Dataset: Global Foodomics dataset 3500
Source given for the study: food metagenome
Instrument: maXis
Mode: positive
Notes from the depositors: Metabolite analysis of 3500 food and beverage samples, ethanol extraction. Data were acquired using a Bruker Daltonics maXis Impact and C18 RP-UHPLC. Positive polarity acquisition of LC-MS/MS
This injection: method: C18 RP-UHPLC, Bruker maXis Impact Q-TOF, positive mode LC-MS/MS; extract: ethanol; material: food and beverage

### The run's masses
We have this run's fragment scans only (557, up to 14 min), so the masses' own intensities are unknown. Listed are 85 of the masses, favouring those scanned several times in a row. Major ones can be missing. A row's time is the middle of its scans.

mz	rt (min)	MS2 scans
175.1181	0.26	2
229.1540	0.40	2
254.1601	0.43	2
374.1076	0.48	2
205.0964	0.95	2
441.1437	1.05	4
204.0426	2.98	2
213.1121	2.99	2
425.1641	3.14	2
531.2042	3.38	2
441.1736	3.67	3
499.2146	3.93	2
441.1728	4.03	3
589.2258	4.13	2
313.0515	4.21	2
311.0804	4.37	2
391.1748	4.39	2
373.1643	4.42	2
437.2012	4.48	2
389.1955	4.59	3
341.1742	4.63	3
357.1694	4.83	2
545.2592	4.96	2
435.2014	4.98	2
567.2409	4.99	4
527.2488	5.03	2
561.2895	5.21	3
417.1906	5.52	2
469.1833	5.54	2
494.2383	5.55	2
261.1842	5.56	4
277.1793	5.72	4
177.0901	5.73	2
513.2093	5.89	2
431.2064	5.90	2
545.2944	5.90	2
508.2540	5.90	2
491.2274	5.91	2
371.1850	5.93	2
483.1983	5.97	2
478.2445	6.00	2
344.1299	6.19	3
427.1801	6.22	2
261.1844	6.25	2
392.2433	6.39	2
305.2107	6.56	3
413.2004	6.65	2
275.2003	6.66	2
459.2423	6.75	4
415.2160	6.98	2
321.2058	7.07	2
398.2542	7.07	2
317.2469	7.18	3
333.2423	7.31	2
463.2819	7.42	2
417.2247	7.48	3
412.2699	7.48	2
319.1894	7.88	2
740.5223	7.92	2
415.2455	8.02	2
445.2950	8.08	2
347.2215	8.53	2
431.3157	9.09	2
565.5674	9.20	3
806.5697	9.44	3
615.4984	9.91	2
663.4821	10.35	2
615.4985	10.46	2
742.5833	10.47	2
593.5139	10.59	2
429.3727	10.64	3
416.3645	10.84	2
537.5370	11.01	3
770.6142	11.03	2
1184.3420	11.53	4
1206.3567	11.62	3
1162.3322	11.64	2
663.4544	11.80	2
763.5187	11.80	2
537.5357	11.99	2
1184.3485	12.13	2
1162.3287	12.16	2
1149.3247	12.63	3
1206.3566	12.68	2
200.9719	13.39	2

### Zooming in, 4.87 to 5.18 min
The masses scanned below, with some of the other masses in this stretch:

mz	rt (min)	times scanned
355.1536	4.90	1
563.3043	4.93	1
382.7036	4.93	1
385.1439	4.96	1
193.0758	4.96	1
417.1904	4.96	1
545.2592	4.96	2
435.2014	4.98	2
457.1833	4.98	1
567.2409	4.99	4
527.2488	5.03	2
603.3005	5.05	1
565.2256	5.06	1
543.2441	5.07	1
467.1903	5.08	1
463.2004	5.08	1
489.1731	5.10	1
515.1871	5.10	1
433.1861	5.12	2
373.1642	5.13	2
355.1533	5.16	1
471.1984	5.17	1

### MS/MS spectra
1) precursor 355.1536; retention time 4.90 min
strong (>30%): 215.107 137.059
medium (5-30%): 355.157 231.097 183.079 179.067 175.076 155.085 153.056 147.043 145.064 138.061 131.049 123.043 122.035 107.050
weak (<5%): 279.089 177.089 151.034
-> The ion is C21H23O5+. Estimated probability 0.99.
Peak assignments:
107.050: C7H7O+
123.043: C7H7O2+
131.049: C9H7O+
145.064: C10H9O+
147.043: C9H7O2+
155.085: C12H11+
177.089: C11H13O2+
183.079: C13H11O+
215.107: C14H15O2+

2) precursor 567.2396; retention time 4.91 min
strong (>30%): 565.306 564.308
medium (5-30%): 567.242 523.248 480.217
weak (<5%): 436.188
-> The ion is C26H40NaO12+. A better scan would help confirm this. Much of the strong signal is not assigned to this ion.

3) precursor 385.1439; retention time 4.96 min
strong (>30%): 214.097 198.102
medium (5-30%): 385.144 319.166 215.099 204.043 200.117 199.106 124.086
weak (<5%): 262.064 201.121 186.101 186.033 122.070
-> C18H21N6O2S+; most likely C18H20N6O2S as [M+H]+. No structure assigned. Estimated probability 0.97.
Peak assignments:
124.086: C6H10N3+
200.117: C12H14N3+
214.097: C12H12N3O+
262.064: C12H12N3O2S+
319.166: C18H19N6+ (loss of H2O2S)
385.144: C18H21N6O2S+ (precursor)
Structure candidates for C18H20N6O2S [M+H]+, most likely first:
Cc1cc(C)nc(Nc2ccc(S(=O)(=O)Nc3nc(C)cc(C)n3)cc2)n1 (in silico): 0.23
other: 0.77

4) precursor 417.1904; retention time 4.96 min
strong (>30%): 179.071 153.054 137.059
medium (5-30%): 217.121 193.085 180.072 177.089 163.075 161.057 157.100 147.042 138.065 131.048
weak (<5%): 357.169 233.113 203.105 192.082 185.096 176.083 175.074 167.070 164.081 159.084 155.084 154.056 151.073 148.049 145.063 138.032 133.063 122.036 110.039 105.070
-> The ion is C23H29O7+. Estimated probability 1.00. Likely class: Diarylheptanoids.
Peak assignments:
131.048: C9H7O+
147.042: C9H7O2+
153.054: C8H9O3+
157.100: C12H13+
163.075: C10H11O2+
177.089: C11H13O2+
179.071: C10H11O3+
185.096: C13H13O+
193.085: C11H13O3+
217.121: C14H17O2+

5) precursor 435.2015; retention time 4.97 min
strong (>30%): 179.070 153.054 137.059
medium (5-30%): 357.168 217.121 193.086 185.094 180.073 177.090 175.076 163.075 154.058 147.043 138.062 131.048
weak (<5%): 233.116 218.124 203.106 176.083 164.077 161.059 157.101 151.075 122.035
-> C23H31O8+; most likely C23H30O8 as [M+H]+. No structure assigned. Estimated probability 0.99. Likely class: Diarylheptanoids.
Peak assignments:
131.048: C9H7O+
147.043: C9H7O2+
153.054: C8H9O3+
163.075: C10H11O2+
175.076: C11H11O2+
177.090: C11H13O2+
179.070: C10H11O3+
185.094: C13H13O+
193.086: C11H13O3+
217.121: C14H17O2+
357.168: C21H25O5+ (loss of C2H6O3)

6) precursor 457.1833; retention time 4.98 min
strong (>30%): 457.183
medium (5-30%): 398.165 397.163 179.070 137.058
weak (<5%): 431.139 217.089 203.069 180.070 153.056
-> Elutes with scan 5, and the two masses fit one molecule, C23H30O8, as [M+H]+ there and [M+Na]+ here. The ion is then C23H30NaO8+.
Peak assignments:
179.070: C10H11O3+
203.069: C12H11O3+
457.183: C23H30NaO8+ (precursor)

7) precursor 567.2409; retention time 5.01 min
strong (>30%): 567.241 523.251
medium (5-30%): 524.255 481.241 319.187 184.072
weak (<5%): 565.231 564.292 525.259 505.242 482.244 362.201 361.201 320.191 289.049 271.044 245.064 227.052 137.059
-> C26H40NaO12+; most likely C26H40O12 as [M+Na]+. No structure assigned. Estimated probability 0.94.
Peak assignments:
361.201: C21H29O5+
523.251: C25H40NaO10+ (loss of CO2)
567.241: C26H40NaO12+ (precursor)

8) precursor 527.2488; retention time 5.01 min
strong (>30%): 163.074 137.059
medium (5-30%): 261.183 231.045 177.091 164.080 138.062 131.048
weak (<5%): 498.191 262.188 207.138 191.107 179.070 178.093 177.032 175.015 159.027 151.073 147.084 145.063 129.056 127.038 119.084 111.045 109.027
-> The ion is C26H39O11+. Estimated probability 0.96.
Peak assignments:
127.038: C6H7O3+
131.048: C9H7O+
145.063: C10H9O+
163.074: C10H11O2+
177.091: C11H13O2+
261.183: C17H25O2+

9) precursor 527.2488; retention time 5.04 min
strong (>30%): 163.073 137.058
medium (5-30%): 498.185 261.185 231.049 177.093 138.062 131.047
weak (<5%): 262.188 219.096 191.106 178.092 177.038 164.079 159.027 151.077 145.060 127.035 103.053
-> Ion formula probably C24H40NaO11+. Another ion of the same compound would help confirm this. Estimated probability 0.53.
Peak assignments:
127.035: C4H8NaO3+
163.073: C8H12NaO2+
231.049: C9H11O7+
261.185: C17H25O2+

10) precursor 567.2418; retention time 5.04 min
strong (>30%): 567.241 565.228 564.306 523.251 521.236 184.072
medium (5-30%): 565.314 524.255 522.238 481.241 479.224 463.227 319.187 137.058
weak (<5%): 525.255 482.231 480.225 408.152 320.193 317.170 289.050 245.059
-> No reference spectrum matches. Formula: undetermined. Losses from the precursor: CO2 to 523.251, CH2O2 to 521.236, C3H2O3 to 481.241.

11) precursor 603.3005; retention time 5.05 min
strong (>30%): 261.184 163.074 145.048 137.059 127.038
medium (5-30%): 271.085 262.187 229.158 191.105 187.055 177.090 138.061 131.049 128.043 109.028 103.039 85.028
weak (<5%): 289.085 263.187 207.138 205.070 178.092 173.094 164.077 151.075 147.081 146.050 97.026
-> The ion is C29H47O13+. Estimated probability 0.96.
Peak assignments:
85.028: C4H5O2+
103.039: C4H7O3+
109.028: C6H5O2+
127.038: C6H7O3+
131.049: C9H7O+
145.048: C6H9O4+
151.075: C9H11O2+
163.074: C10H11O2+
177.090: C11H13O2+
191.105: C12H15O2+
229.158: C16H21O+
261.184: C17H25O2+

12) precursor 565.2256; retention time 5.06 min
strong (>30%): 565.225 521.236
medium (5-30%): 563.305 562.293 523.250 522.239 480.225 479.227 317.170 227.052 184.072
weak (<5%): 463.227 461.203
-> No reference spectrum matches. Formula: undetermined. Losses from the precursor: CO2 to 521.236, C3H2O3 to 479.227.

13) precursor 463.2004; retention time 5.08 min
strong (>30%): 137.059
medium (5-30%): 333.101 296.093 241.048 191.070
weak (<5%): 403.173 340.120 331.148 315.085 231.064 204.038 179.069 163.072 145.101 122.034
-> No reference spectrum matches. Formula candidates: C22H31N4O5S+ 0.09.

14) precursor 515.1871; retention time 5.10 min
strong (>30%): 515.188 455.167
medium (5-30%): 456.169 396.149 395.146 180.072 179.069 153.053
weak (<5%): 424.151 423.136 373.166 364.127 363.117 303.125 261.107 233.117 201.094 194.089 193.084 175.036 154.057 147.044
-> C25H32NaO10+; most likely C25H32O10 as [M+Na]+. No structure assigned. Estimated probability 0.99. Likely class: Diarylheptanoids.
Peak assignments:
147.044: C9H7O2+
153.053: C8H9O3+
175.036: C8H8NaO3+
233.117: C14H17O3+
261.107: C13H18NaO4+
303.125: C10H23O10+
363.117: C20H20NaO5+
423.136: C22H24NaO7+ (loss of C3H8O3)
515.188: C25H32NaO10+ (precursor)
Structure candidates for C25H32O10 [M+Na]+, most likely first:
COc1cc(CCC(CC(CCc2cc(O)c(O)c(OC)c2)OC(C)=O)OC(C)=O)cc(O)c1O (in silico): 0.14
COc1cc(CCC(CC(CCc2ccc(O)c(OC)c2O)OC(C)=O)OC(C)=O)cc(O)c1O: 0.11
other: 0.75

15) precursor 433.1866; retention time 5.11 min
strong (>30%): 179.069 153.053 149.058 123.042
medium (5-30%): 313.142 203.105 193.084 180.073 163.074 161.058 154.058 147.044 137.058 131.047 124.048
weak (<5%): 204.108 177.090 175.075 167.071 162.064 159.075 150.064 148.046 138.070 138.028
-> C23H29O8+; most likely C23H28O8 as [M+H]+. No structure assigned. Estimated probability 0.85. Likely class: Diarylheptanoids.
Peak assignments:
123.042: C7H7O2+
131.047: C9H7O+
147.044: C9H7O2+
149.058: C9H9O2+
153.053: C8H9O3+
161.058: C10H9O2+
163.074: C10H11O2+
179.069: C10H11O3+
193.084: C11H13O3+
203.105: C13H15O2+
313.142: C19H21O4+

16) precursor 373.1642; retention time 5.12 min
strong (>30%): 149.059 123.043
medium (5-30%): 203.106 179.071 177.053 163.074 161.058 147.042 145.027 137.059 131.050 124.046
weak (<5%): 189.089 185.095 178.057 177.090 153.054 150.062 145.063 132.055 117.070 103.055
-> C21H25O6+; most likely C21H24O6 as [M+H]+. No structure assigned. Estimated probability 0.81.
Peak assignments:
123.043: C7H7O2+
145.027: C9H5O2+
145.063: C10H9O+
147.042: C9H7O2+
149.059: C9H9O2+
161.058: C10H9O2+
163.074: C10H11O2+
177.053: C10H9O3+
179.071: C10H11O3+
203.106: C13H15O2+

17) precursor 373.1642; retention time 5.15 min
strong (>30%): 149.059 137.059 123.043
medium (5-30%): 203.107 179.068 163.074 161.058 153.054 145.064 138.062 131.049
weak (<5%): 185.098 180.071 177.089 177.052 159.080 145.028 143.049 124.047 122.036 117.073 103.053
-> C21H25O6+; most likely C21H24O6 as [M+H]+. No structure assigned. Estimated probability 0.82.
Peak assignments:
103.053: C8H7+
123.043: C7H7O2+
131.049: C9H7O+
145.064: C10H9O+
149.059: C9H9O2+
153.054: C8H9O3+
161.058: C10H9O2+
163.074: C10H11O2+
177.089: C11H13O2+
179.068: C10H11O3+
203.107: C13H15O2+

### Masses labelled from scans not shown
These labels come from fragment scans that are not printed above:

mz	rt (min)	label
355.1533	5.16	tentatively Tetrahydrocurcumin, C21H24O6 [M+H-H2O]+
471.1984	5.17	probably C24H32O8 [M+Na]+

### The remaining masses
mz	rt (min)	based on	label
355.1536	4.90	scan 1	C21H23O5+
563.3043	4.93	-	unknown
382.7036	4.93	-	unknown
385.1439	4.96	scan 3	probably C18H20N6O2S [M+H]+
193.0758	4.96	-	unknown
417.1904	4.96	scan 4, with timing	probably [M+H-H2O]+ of the molecule that gives 435.2014 (C23H30O8)
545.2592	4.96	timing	probably [M+H]+ of the molecule that gives 567.2409 (C26H40O12)
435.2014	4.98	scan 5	probably C23H30O8 [M+H]+
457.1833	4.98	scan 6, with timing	probably [M+Na]+ of the molecule that gives 435.2014 (C23H30O8)
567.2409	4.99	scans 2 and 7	probably C26H40O12 [M+Na]+
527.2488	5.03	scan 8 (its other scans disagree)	C26H39O11+
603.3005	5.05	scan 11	C29H47O13+
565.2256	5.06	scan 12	unknown
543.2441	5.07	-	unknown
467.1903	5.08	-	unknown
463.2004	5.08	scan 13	unknown
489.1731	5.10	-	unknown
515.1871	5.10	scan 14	probably C25H32O10 [M+Na]+
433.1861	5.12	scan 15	probably C23H28O8 [M+H]+
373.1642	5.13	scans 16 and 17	probably C21H24O6 [M+H]+

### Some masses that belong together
- At 4.98 min, 3 masses probably come from one molecule, C23H30O8: 435.2014 [M+H]+, 457.1833 [M+Na]+ and 417.1904 [M+H-H2O]+.
- At 4.99 min, 2 masses probably come from one molecule, C26H40O12: 567.2409 [M+Na]+ and 545.2592 [M+H]+.